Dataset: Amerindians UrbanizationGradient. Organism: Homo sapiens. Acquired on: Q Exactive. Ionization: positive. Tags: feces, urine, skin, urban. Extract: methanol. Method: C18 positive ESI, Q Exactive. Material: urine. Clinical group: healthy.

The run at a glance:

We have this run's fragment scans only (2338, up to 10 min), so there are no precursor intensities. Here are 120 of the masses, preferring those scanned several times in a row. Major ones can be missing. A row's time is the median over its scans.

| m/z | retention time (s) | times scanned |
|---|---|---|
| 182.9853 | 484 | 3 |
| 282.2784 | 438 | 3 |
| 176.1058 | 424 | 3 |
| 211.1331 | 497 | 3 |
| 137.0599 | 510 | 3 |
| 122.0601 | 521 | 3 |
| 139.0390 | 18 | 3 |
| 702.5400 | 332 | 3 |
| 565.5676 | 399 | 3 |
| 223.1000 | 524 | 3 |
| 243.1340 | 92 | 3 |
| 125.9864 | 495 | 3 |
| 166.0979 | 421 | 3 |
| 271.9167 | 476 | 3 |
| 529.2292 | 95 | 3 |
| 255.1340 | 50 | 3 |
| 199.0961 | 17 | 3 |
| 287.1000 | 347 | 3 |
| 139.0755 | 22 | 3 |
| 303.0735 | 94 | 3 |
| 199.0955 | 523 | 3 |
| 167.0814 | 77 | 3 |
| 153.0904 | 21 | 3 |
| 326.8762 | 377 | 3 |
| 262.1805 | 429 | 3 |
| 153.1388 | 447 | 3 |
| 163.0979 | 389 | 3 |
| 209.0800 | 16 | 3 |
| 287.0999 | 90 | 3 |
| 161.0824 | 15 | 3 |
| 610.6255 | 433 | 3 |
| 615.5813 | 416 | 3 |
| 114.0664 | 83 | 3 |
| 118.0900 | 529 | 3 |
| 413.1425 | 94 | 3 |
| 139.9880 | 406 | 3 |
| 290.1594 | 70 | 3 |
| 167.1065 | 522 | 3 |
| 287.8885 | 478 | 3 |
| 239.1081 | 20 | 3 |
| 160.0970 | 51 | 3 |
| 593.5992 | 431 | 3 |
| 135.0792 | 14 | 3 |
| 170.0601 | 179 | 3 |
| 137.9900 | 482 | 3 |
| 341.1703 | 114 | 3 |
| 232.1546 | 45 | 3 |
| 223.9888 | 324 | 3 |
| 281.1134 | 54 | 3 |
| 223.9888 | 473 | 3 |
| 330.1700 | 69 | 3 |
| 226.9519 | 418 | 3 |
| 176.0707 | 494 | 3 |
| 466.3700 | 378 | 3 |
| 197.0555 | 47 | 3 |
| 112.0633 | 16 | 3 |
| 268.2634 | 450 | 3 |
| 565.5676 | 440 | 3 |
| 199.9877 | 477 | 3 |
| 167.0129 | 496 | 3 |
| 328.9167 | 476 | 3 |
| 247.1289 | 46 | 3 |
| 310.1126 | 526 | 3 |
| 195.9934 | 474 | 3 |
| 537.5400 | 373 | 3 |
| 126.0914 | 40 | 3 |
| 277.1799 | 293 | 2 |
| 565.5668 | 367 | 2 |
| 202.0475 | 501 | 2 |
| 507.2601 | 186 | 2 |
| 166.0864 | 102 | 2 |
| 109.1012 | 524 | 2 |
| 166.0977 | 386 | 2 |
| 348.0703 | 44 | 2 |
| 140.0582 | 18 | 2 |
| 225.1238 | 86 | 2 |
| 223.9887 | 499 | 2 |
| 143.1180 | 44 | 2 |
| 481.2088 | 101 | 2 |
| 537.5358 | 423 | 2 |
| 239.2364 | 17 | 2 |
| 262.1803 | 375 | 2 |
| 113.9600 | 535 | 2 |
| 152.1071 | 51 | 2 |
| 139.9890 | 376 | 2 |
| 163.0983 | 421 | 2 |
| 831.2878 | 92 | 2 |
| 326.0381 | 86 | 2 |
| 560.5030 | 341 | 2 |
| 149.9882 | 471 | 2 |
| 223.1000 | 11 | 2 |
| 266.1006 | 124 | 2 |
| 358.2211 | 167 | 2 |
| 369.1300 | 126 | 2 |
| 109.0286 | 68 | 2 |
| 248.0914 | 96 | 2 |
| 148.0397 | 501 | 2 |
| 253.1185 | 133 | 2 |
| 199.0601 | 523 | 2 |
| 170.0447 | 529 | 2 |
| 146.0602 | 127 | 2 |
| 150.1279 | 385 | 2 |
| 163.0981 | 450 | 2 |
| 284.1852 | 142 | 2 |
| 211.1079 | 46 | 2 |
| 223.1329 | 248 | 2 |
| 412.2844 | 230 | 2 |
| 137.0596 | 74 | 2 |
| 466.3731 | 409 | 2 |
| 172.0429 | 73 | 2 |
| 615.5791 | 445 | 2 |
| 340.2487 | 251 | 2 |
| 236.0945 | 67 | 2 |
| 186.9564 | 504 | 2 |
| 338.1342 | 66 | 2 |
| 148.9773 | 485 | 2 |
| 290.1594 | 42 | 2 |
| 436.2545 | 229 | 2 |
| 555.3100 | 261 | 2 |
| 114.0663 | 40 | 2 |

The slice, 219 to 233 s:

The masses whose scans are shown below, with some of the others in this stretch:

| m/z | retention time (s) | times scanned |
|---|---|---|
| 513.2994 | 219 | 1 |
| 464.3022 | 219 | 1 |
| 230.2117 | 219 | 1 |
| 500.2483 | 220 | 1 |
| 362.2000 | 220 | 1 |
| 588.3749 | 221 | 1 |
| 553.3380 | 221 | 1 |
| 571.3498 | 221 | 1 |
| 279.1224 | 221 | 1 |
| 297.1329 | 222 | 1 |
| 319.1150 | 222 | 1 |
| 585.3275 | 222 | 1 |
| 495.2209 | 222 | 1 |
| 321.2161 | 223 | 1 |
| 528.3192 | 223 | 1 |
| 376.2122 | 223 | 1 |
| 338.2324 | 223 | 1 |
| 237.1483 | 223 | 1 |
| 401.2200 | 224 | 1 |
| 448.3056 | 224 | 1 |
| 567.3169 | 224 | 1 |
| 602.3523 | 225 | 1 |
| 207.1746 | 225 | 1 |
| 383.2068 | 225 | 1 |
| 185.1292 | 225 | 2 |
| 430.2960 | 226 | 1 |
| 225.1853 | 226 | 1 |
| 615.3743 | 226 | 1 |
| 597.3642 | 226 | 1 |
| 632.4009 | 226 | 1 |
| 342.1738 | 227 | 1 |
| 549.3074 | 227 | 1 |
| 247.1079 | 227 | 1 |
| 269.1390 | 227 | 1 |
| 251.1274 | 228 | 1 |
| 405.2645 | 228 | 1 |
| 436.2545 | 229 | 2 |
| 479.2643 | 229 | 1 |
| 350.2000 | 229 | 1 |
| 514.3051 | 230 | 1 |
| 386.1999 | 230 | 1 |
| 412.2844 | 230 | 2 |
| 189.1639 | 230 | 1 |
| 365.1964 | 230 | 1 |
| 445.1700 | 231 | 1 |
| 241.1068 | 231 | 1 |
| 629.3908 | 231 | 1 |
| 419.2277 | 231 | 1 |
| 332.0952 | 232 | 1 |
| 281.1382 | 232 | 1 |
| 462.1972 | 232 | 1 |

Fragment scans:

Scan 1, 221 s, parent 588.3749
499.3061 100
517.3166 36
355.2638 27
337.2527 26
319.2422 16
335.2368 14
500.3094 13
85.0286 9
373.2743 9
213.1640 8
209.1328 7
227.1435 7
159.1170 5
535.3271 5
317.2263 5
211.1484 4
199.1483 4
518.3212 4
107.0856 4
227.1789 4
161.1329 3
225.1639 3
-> [M+NH4]+ of C30H50O10; best candidate, uncertain: CC(CCC(=O)OCC(=O)C(O)C(O)C(O)CO)C1CCC2C3C(O)CC4CC(O)CCC4(C)C3CC(O)C12C. Likely class: Steroids and steroid derivatives.
Ranked candidates for C30H50O10 [M+NH4]+:
CC(CCC(=O)OCC(=O)C(O)C(O)C(O)CO)C1CCC2C3C(O)CC4CC(O)CCC4(C)C3CC(O)C12C (53%)
beta-galactosyl-cholate, CC(CCC(=O)OC1OC(CO)C(O)C(O)C1O)C1CCC2C3C(O)CC4CC(O)CCC4(C)C3CC(O)C12C (4%)
other (43%)
Assigned peaks:
535.3271: C30H47O8+ loss of 2 H2O + NH3
517.3166: C30H45O7+
499.3061: C30H43O6+
319.2422: C24H31+
317.2263: C24H29+
227.1435: C16H19O+
213.1640: C16H21+
211.1484: C16H19+
209.1328: C16H17+
199.1483: C15H19+
159.1170: C12H15+
85.0286: C4H5O2+

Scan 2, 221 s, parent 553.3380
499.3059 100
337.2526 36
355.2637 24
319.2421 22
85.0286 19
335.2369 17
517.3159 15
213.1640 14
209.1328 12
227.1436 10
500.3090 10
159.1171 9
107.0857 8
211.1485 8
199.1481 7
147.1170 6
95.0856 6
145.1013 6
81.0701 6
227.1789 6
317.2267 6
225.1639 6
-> Comes out with scan 1, and the two masses fit one molecule, C30H50O10, as [M+NH4]+ there and [M+H-H2O]+ here. [M+H-H2O]+ of C30H50O10; probably CC(CCC(=O)OCC(=O)C(O)C(O)C(O)CO)C1CCC2C3C(O)CC4CC(O)CCC4(C)C3CC(O)C12C or a near isomer. Likely class: Steroids and steroid derivatives.
Ranked candidates for C30H50O10 [M+H-H2O]+:
CC(CCC(=O)OCC(=O)C(O)C(O)C(O)CO)C1CCC2C3C(O)CC4CC(O)CCC4(C)C3CC(O)C12C (47%)
CC(CCC(=O)OC(C(=O)CO)C(O)C(O)CO)C1CCC2C3C(O)CC4CC(O)CCC4(C)C3CC(O)C12C (11%)
other (42%)
Assigned peaks:
517.3159: C30H45O7+ loss of 2 H2O
499.3059: C30H43O6+ loss of 3 H2O
355.2637: C24H35O2+
227.1789: C17H23+
227.1436: C16H19O+
225.1639: C17H21+
213.1640: C16H21+
211.1485: C16H19+
209.1328: C16H17+
199.1481: C15H19+
159.1171: C12H15+
147.1170: C11H15+
145.1013: C11H13+
107.0857: C8H11+
95.0856: C7H11+
85.0286: C4H5O2+
81.0701: C6H9+

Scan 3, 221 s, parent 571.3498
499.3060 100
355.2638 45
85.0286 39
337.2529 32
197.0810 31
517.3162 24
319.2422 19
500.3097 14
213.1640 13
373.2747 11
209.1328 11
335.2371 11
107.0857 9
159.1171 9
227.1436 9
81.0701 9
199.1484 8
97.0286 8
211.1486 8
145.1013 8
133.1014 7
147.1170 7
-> Comes out with scan 2, and together they fit one molecule, C30H50O10, as [M+H-H2O]+ there and [M+H]+ here. [M+H]+ of C30H50O10; probably CC(CCC(=O)OCC(=O)C(O)C(O)C(O)CO)C1CCC2C3C(O)CC4CC(O)CCC4(C)C3CC(O)C12C or a near isomer. Likely class: Steroids and steroid derivatives.
Assigned peaks:
517.3162: C30H45O7+ loss of 3 H2O
499.3060: C30H43O6+
373.2747: C24H37O3+
227.1436: C16H19O+
213.1640: C16H21+
211.1486: C16H19+
209.1328: C16H17+
199.1484: C15H19+
197.0810: C10H13O4+
159.1171: C12H15+
147.1170: C11H15+
145.1013: C11H13+
133.1014: C10H13+
107.0857: C8H11+
97.0286: C5H5O2+
85.0286: C4H5O2+
81.0701: C6H9+

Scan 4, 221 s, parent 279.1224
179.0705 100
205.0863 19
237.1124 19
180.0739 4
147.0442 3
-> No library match. Tentative formulas, best first: C15H19O5+ 0.74. Top candidate: [M+H]+ of C15H18O5. Under C15H19O5+: assigned product ions: 237.1124 C13H17O4+, 205.0863 C12H13O3+, 179.0705 C10H11O3+. Mass differences fit C2H2O to 237.1124.

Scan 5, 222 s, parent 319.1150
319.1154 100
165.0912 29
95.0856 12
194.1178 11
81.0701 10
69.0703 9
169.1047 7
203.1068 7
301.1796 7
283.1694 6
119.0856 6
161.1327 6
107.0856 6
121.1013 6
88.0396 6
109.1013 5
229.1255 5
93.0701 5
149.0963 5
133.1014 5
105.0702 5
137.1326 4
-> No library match. Tentative formulas, best first: C13H23N2O3S2+ 0.15. Small ions: 161.1327 C12H17+, 137.1326 C10H17+, 133.1014 C10H13+, 121.1013 C9H13+, 119.0856 C9H11+, 109.1013 C8H13+, 107.0856 C8H11+, 105.0702 C8H9+, 95.0856 C7H11+, 93.0701 C7H9+, 88.0396 C3H6NO2+, 81.0701 C6H9+, 69.0703 C5H9+.

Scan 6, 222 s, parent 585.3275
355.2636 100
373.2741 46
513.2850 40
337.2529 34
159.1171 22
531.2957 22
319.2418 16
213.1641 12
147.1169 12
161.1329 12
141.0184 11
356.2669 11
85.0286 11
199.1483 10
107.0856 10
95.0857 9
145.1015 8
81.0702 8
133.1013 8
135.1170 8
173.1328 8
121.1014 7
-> [M+H]+ of C30H48O11; probably Cholic acid glucuronide, CC(CCC(=O)O)C1CCC2C3C(O)CC4CC(OC5OC(C(=O)O)C(O)C(O)C5O)CCC4(C)C3CC(O)C12C or a near isomer. Likely class: Steroids and steroid derivatives.
Assigned peaks:
531.2957: C30H43O8+ loss of 3 H2O
513.2850: C30H41O7+
373.2741: C24H37O3+
355.2636: C24H35O2+
319.2418: C24H31+
213.1641: C16H21+
199.1483: C15H19+
173.1328: C13H17+
161.1329: C12H17+
159.1171: C12H15+
147.1169: C11H15+
145.1015: C11H13+
141.0184: C6H5O4+
135.1170: C10H15+
133.1013: C10H13+
121.1014: C9H13+
107.0856: C8H11+
95.0857: C7H11+
85.0286: C4H5O2+
81.0702: C6H9+

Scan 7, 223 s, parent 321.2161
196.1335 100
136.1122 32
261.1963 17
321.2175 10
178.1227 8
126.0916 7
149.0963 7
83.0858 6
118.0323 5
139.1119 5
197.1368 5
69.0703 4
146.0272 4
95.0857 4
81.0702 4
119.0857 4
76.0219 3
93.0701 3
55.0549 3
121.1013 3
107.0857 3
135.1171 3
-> Tentative composition C18H29N2O3+.
Assigned peaks:
321.2175: precursor
261.1963: C16H25N2O+ loss of C2H4O2
196.1335: C11H18NO2+
178.1227: C11H16NO+
149.0963: C10H13O+
139.1119: C9H15O+
136.1122: C9H14N+
126.0916: C7H12NO+
83.0858: C6H11+
69.0703: C5H9+

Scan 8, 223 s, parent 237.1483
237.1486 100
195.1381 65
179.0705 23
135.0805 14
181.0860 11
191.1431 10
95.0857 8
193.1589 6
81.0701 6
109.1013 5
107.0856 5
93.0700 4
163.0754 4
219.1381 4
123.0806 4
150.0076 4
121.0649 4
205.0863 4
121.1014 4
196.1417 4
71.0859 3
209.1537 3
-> Ion formula C14H21O3+; adduct and structure open.
Assigned peaks:
237.1486: precursor
219.1381: C14H19O2+ loss of H2O
209.1537: C13H21O2+ loss of CO
195.1381: C12H19O2+ loss of C2H2O
193.1589: C13H21O+ loss of CO2
191.1431: C13H19O+ loss of CH2O2
181.0860: C10H13O3+ loss of C4H8
179.0705: C10H11O3+ loss of C4H10
163.0754: C10H11O2+ loss of C4H10O
135.0805: C9H11O+
123.0806: C8H11O+
121.1014: C9H13+
121.0649: C8H9O+
109.1013: C8H13+
107.0856: C8H11+
95.0857: C7H11+
93.0700: C7H9+
81.0701: C6H9+
71.0859: C5H11+

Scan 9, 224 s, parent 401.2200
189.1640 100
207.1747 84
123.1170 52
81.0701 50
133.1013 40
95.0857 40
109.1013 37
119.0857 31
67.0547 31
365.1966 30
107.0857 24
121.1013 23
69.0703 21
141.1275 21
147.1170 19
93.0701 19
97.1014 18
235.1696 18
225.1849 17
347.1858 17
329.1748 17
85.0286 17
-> Ion formula C20H33O8+; adduct and structure open.
Assigned peaks:
365.1966: C20H29O6+ loss of 2 H2O
347.1858: C20H27O5+ loss of 3 H2O
329.1748: C20H25O4+
235.1696: C15H23O2+
225.1849: C14H25O2+
207.1747: C14H23O+
189.1640: C14H21+
147.1170: C11H15+
141.1275: C9H17O+
133.1013: C10H13+
123.1170: C9H15+
121.1013: C9H13+
119.0857: C9H11+
109.1013: C8H13+
107.0857: C8H11+
97.1014: C7H13+
95.0857: C7H11+
93.0701: C7H9+
85.0286: C4H5O2+
81.0701: C6H9+
69.0703: C5H9+
67.0547: C5H7+

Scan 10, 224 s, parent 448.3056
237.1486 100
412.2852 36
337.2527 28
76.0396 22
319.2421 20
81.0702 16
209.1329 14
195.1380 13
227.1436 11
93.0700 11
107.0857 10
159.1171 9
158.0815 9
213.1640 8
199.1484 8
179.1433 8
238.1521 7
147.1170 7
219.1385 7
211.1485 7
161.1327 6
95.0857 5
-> Ion formula C26H42NO5+; adduct and structure open. Likely class: Steroids and steroid derivatives.
Assigned peaks:
412.2852: C26H38NO3+ loss of 2 H2O
337.2527: C24H33O+
319.2421: C24H31+
237.1486: C14H21O3+
227.1436: C16H19O+
219.1385: C14H19O2+
213.1640: C16H21+
211.1485: C16H19+
209.1329: C16H17+
199.1484: C15H19+
195.1380: C12H19O2+
179.1433: C12H19O+
161.1327: C12H17+
159.1171: C12H15+
158.0815: C7H12NO3+
147.1170: C11H15+
107.0857: C8H11+
95.0857: C7H11+
93.0700: C7H9+
81.0702: C6H9+
76.0396: C2H6NO2+

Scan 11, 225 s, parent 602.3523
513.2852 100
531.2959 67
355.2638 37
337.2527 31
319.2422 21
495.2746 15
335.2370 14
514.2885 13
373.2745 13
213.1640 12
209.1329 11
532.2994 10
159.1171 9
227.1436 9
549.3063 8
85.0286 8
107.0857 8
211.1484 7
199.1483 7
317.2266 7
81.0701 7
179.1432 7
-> Appears at about the same time as scan 6, and the two masses fit one molecule, C30H48O11, as [M+H]+ there and [M+NH4]+ here. Without that clue: [M+NH4]+ of C30H48O11; a weak lead is choloyl-24-O-(beta-glucuronate), CC(CCC(=O)OC1OC(C(=O)O)C(O)C(O)C1O)C1CCC2C3C(O)CC4CC(O)CCC4(C)C3CC(O)C12C or something close to it. Likely class: Steroids and steroid derivatives.
Ranked candidates for C30H48O11 [M+NH4]+:
choloyl-24-O-(beta-glucuronate), CC(CCC(=O)OC1OC(C(=O)O)C(O)C(O)C1O)C1CCC2C3C(O)CC4CC(O)CCC4(C)C3CC(O)C12C (16%)
Cholic acid glucuronide, CC(CCC(=O)O)C1CCC2C3C(O)CC4CC(OC5OC(C(=O)O)C(O)C(O)C5O)CCC4(C)C3CC(O)C12C (5%)
other (79%)
Assigned peaks:
549.3063: C30H45O9+ loss of 2 H2O + NH3
531.2959: C30H43O8+
513.2852: C30H41O7+
373.2745: C24H37O3+
319.2422: C24H31+
317.2266: C24H29+
227.1436: C16H19O+
213.1640: C16H21+
211.1484: C16H19+
209.1329: C16H17+
199.1483: C15H19+
179.1432: C12H19O+
159.1171: C12H15+
107.0857: C8H11+
85.0286: C4H5O2+
81.0701: C6H9+

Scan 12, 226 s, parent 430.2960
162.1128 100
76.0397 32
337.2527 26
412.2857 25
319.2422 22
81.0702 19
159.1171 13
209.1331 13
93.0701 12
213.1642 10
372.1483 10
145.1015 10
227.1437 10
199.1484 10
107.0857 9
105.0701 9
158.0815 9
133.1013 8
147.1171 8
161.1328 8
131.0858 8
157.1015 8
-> Ion formula C26H40NO4+; adduct and structure open.
Assigned peaks:
412.2857: C26H38NO3+ loss of H2O
337.2527: C24H33O+ loss of C2H7NO3
319.2422: C24H31+
227.1437: C16H19O+
213.1642: C16H21+
209.1331: C16H17+
199.1484: C15H19+
162.1128: C7H16NO3+
161.1328: C12H17+
159.1171: C12H15+
158.0815: C7H12NO3+
157.1015: C12H13+
147.1171: C11H15+
145.1015: C11H13+
133.1013: C10H13+
131.0858: C10H11+
107.0857: C8H11+
105.0701: C8H9+
93.0701: C7H9+
81.0702: C6H9+
76.0397: C2H6NO2+

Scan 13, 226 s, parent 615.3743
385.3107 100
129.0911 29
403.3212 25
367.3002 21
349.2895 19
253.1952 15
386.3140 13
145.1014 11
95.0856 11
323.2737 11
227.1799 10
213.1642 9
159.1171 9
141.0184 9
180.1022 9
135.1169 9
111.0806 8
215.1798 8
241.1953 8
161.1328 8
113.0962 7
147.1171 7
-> Likely formula C32H54O11 ([M+H]+, ion C32H55O11+). Likely class: Steroids and steroid derivatives.
Assigned peaks:
403.3212: C26H43O3+
385.3107: C26H41O2+
323.2737: C24H35+
253.1952: C19H25+
241.1953: C18H25+
227.1799: C17H23+
215.1798: C16H23+
213.1642: C16H21+
161.1328: C12H17+
159.1171: C12H15+
147.1171: C11H15+
145.1014: C11H13+
141.0184: C6H5O4+
135.1169: C10H15+
129.0911: C7H13O2+
113.0962: C7H13O+
111.0806: C7H11O+
95.0856: C7H11+

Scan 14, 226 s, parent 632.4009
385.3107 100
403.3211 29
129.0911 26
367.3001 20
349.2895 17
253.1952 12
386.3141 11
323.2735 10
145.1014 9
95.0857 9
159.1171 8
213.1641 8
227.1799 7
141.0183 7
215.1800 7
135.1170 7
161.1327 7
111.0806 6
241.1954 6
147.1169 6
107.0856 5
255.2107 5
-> Comes out with scan 13, and the two masses fit one molecule, C32H54O11, as [M+H]+ there and [M+NH4]+ here. So this ion is probably C32H58NO11+.

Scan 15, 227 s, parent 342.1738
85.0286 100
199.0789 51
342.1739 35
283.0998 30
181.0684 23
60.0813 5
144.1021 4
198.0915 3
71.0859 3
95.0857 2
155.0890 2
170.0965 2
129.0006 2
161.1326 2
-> Tentative composition C17H28NO4S+. This spectrum alone may not be enough to confirm it.
Assigned peaks:
342.1739: precursor
283.0998: C14H19O4S+ loss of C3H9N
199.0789: C10H15O2S+
181.0684: C10H13OS+
85.0286: C4H5O2+
60.0813: C3H10N+

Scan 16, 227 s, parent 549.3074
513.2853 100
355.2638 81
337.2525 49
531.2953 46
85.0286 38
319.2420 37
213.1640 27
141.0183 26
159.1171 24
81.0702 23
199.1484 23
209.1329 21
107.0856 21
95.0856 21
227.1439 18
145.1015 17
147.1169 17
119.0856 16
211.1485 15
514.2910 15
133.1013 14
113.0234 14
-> Likely formula C30H48O11 ([M+H-2H2O]+, ion C30H45O9+). Likely class: Steroids and steroid derivatives.
Ranked candidates for C30H48O11 [M+H-2H2O]+:
CC(CCC(=O)OC(=O)C(O)C(O)C(O)C(O)C=O)C1CCC2C3C(O)CC4CC(O)CCC4(C)C3CC(O)C12C (in silico) (9%)
choloyl-24-O-(beta-glucuronate), CC(CCC(=O)OC1OC(C(=O)O)C(O)C(O)C1O)C1CCC2C3C(O)CC4CC(O)CCC4(C)C3CC(O)C12C (3%)
other (88%)
Assigned peaks:
531.2953: C30H43O8+ loss of H2O
513.2853: C30H41O7+ loss of 2 H2O
355.2638: C24H35O2+
337.2525: C24H33O+
319.2420: C24H31+
227.1439: C16H19O+
213.1640: C16H21+
211.1485: C16H19+
209.1329: C16H17+
199.1484: C15H19+
159.1171: C12H15+
147.1169: C11H15+
145.1015: C11H13+
141.0183: C6H5O4+
133.1013: C10H13+
119.0856: C9H11+
113.0234: C5H5O3+
107.0856: C8H11+
95.0856: C7H11+
85.0286: C4H5O2+
81.0702: C6H9+

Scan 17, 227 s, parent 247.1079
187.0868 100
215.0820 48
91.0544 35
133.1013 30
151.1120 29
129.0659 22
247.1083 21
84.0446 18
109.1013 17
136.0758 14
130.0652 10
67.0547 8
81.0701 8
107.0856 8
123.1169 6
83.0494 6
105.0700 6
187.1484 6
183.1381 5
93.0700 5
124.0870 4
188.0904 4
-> Ion formula C13H15N2O3+; adduct and structure open.
Assigned peaks:
247.1083: precursor
215.0820: C12H11N2O2+ loss of CH4O
187.0868: C11H11N2O+ loss of C2H4O2
151.1120: C10H15O+ loss of C3N2O2
136.0758: C8H10NO+
133.1013: C10H13+
130.0652: C9H8N+
129.0659: C5H9N2O2+
107.0856: C8H11+
105.0700: C8H9+
93.0700: C7H9+
91.0544: C7H7+
84.0446: C4H6NO+
83.0494: C5H7O+
81.0701: C6H9+
67.0547: C5H7+

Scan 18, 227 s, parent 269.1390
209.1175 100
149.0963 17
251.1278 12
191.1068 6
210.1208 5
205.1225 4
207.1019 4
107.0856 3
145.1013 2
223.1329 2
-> Likely formula C14H20O5 ([M+H]+, ion C14H21O5+).
Ranked candidates for C14H20O5 [M+H]+:
3,4-dimethyl-5-carboxyethyl-2-furanpentanoic acid, Cc1c(CCCCC(=O)O)oc(CCC(=O)O)c1C (45%)
CCCCCc1oc(CCC(=O)O)c(C(=O)O)c1C (21%)
2-[3-(carboxymethyl)-5-hydroxy-1-adamantyl]acetic acid, O=C(O)CC12CC3CC(O)(C1)CC(CC(=O)O)(C3)C2 (4%)
CC1CCC2CC(=O)OC3OC4(C)CCC1C23OO4 (3%)
other (27%)
Assigned peaks:
251.1278: C14H19O4+ loss of H2O
209.1175: C12H17O3+ loss of C2H4O2
191.1068: C12H15O2+ loss of C2H6O3
149.0963: C10H13O+

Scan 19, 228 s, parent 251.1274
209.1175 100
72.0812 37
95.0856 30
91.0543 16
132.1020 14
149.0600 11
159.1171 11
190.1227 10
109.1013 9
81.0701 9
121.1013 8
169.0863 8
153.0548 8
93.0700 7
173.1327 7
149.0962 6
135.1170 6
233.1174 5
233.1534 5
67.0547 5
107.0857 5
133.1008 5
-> Tentative composition C14H19O4+. A better scan would help confirm this.
Ranked candidates:
CCCCCc1oc(CCC(=O)O)c(C(=O)O)c1C as [M+H-H2O]+ (17%)
CC(=O)OC(C)=C1COC2(C)C=C(C)C(=O)CC12 as [M+H]+ (3%)
other (80%)
Assigned peaks:
233.1174: C14H17O3+ loss of H2O
209.1175: C12H17O3+ loss of C2H2O
173.1327: C13H17+ loss of CH2O4
169.0863: C9H13O3+ loss of C5H6O
159.1171: C12H15+ loss of C2H4O4
153.0548: C8H9O3+ loss of C6H10O
149.0962: C10H13O+
149.0600: C9H9O2+
135.1170: C10H15+
133.1008: C10H13+
121.1013: C9H13+
109.1013: C8H13+
107.0857: C8H11+
95.0856: C7H11+
93.0700: C7H9+
91.0543: C7H7+
81.0701: C6H9+
67.0547: C5H7+

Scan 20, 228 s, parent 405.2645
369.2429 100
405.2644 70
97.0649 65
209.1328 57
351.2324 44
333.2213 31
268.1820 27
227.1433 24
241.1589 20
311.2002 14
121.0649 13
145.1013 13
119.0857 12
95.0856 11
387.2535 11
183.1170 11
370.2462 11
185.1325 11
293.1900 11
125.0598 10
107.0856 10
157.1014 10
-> [M+H]+ of C24H36O5; a weak lead is 7alpha,12alpha-dihydroxy-3-oxochol-4-en-24-oate, CC(CCC(=O)O)C1CCC2C3C(O)CC4=CC(=O)CCC4(C)C3CC(O)C12C or something close to it. Likely class: Steroids and steroid derivatives.
Ranked candidates for C24H36O5 [M+H]+:
7alpha,12alpha-dihydroxy-3-oxochol-4-en-24-oate, CC(CCC(=O)O)C1CCC2C3C(O)CC4=CC(=O)CCC4(C)C3CC(O)C12C (36%)
3alpha,12alpha-Dihydroxy-6-oxo-5beta-chol-7-en-24-oic Acid, CC(CCC(=O)O)C1CCC2C3=CC(=O)C4CC(O)CCC4(C)C3CC(O)C21C (12%)
other (52%)
Assigned peaks:
405.2644: precursor
387.2535: C24H35O4+ loss of H2O
369.2429: C24H33O3+ loss of 2 H2O
351.2324: C24H31O2+ loss of 3 H2O
333.2213: C24H29O+
311.2002: C21H27O2+
293.1900: C21H25O+
268.1820: C19H24O+•
241.1589: C17H21O+
227.1433: C16H19O+
209.1328: C16H17+
185.1325: C14H17+
183.1170: C14H15+
157.1014: C12H13+
145.1013: C11H13+
125.0598: C7H9O2+
121.0649: C8H9O+
119.0857: C9H11+
107.0856: C8H11+
97.0649: C6H9O+
95.0856: C7H11+

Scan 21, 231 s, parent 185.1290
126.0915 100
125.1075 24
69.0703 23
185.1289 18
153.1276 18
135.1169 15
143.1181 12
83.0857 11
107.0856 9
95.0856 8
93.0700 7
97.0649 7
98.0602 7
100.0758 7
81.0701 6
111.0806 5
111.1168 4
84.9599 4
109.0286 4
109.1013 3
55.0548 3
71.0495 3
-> Likely formula C9H16N2O2 ([M+H]+, ion C9H17N2O2+).
Ranked candidates for C9H16N2O2 [M+H]+:
N-[3-(2-oxopyrrolidin-1-yl)propyl]acetamide, CC(=O)NCCCN1CCCC1=O (46%)
other (54%)
Assigned peaks:
185.1289: precursor
143.1181: C7H15N2O+ loss of C2H2O
126.0915: C7H12NO+ loss of C2H5NO
125.1075: C7H13N2+ loss of C2H4O2
111.0806: C7H11O+ loss of C2H6N2O
107.0856: C8H11+ loss of CH6N2O2
100.0758: C5H10NO+ loss of C4H7NO
98.0602: C5H8NO+ loss of C4H9NO
97.0649: C6H9O+ loss of C3H8N2O
95.0856: C7H11+ loss of C2H6N2O2
93.0700: C7H9+ loss of C2H8N2O2
83.0857: C6H11+
81.0701: C6H9+
69.0703: C5H9+

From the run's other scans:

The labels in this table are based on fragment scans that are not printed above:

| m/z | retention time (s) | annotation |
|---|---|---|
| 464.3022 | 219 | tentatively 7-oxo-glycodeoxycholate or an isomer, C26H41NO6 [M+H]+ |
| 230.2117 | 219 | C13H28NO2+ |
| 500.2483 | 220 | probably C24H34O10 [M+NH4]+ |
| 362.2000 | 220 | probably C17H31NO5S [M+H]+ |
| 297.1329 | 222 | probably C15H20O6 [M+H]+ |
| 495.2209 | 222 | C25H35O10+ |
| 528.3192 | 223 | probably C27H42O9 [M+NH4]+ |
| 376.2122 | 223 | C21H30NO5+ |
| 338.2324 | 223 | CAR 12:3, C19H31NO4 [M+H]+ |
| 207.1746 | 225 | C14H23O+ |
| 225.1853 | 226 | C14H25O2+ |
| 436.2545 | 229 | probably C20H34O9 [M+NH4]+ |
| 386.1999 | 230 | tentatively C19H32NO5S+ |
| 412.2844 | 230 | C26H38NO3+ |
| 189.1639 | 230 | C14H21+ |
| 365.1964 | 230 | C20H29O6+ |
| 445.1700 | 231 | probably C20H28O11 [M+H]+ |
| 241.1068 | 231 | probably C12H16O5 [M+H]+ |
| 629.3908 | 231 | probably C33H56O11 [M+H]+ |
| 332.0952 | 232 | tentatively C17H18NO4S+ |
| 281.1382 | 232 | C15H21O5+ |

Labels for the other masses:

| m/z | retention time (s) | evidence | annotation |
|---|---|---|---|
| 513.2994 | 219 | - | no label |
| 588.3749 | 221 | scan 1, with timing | probably [M+NH4]+ of the molecule that gives 571.3498 (C30H50O10) |
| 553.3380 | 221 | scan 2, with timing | probably [M+H-H2O]+ of the molecule that gives 571.3498 (C30H50O10) |
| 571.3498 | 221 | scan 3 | likely CC(CCC(=O)OCC(=O)C(O)C(O)C(O)CO)C1CCC2C3C(O)CC4CC(O)CCC4(C)C3CC(O)C12C or an isomer, C30H50O10 [M+H]+ |
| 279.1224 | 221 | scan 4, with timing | probably [M+H-H2O]+ of the molecule that gives 297.1329 (C15H20O6) |
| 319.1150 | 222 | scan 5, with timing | probably [M+Na]+ of the molecule that gives 297.1329 (C15H20O6) |
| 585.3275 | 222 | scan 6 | likely Cholic acid glucuronide or an isomer, C30H48O11 [M+H]+ |
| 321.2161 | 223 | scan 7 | tentatively C18H29N2O3+ |
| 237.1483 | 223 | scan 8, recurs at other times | C14H21O3+ (perhaps background, or a peak's tail) |
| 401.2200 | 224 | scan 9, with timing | probably [M+H-H2O]+ of the molecule that gives 436.2545 (C20H34O9) |
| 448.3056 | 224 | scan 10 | C26H42NO5+ |
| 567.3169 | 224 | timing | probably [M+H-H2O]+ of the molecule that gives 585.3275 (likely Cholic acid glucuronide or an isomer) |
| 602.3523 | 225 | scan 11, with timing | tentatively choloyl-24-O-(beta-glucuronate) or an isomer, C30H48O11 [M+NH4]+, though it may just be [M+NH4]+ of the molecule that gives 585.3275 (likely Cholic acid glucuronide or an isomer) |
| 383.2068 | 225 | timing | probably [M+H-2H2O]+ of the molecule that gives 436.2545 (C20H34O9) |
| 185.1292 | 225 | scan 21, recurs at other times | probably C9H16N2O2 [M+H]+ (perhaps background, or a peak's tail) |
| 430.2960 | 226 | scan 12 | C26H40NO4+ |
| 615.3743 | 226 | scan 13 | probably C32H54O11 [M+H]+ |
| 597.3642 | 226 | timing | probably [M+H-H2O]+ of the molecule that gives 615.3743 (C32H54O11) |
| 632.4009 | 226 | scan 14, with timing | probably [M+NH4]+ of the molecule that gives 615.3743 (C32H54O11) |
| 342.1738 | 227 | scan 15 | tentatively C17H28NO4S+ |
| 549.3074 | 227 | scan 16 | probably C30H48O11 [M+H-2H2O]+ |
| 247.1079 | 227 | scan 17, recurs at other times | C13H15N2O3+ (perhaps background, or a peak's tail) |
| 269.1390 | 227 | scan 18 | probably C14H20O5 [M+H]+ |
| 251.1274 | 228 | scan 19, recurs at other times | tentatively C14H19O4+ (perhaps background, or a peak's tail) |
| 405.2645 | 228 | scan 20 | tentatively 7alpha,12alpha-dihydroxy-3-oxochol-4-en-24-oate or an isomer, C24H36O5 [M+H]+ |
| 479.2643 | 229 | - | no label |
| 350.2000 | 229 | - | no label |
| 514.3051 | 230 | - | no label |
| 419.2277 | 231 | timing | probably [M+H]+ of the molecule that gives 436.2545 (C20H34O9) |
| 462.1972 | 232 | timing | probably [M+NH4]+ of the molecule that gives 445.1700 (C20H28O11) |

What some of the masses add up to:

- At 221 s, 3 masses probably come from one molecule, likely CC(CCC(=O)OCC(=O)C(O)C(O)C(O)CO)C1CCC2C3C(O)CC4CC(O)CCC4(C)C3CC(O)C12C or an isomer (C30H50O10): 571.3498 [M+H]+, 588.3749 [M+NH4]+ and 553.3380 [M+H-H2O]+.
- At 222 s, 3 masses probably come from one molecule, C15H20O6: 297.1329 [M+H]+, 319.1150 [M+Na]+ and 279.1224 [M+H-H2O]+.
- At 222 s, 2 masses probably come from one molecule, likely Cholic acid glucuronide or an isomer (C30H48O11): 585.3275 [M+H]+ and 567.3169 [M+H-H2O]+.
- At 226 s, 3 masses probably come from one molecule, C32H54O11: 615.3743 [M+H]+, 632.4009 [M+NH4]+ and 597.3642 [M+H-H2O]+.
- At 229 s, 4 masses probably come from one molecule, C20H34O9: 436.2545 [M+NH4]+, 419.2277 [M+H]+, 401.2200 [M+H-H2O]+ and 383.2068 [M+H-2H2O]+.
- At 231 s, 2 masses probably come from one molecule, C20H28O11: 445.1700 [M+H]+ and 462.1972 [M+NH4]+.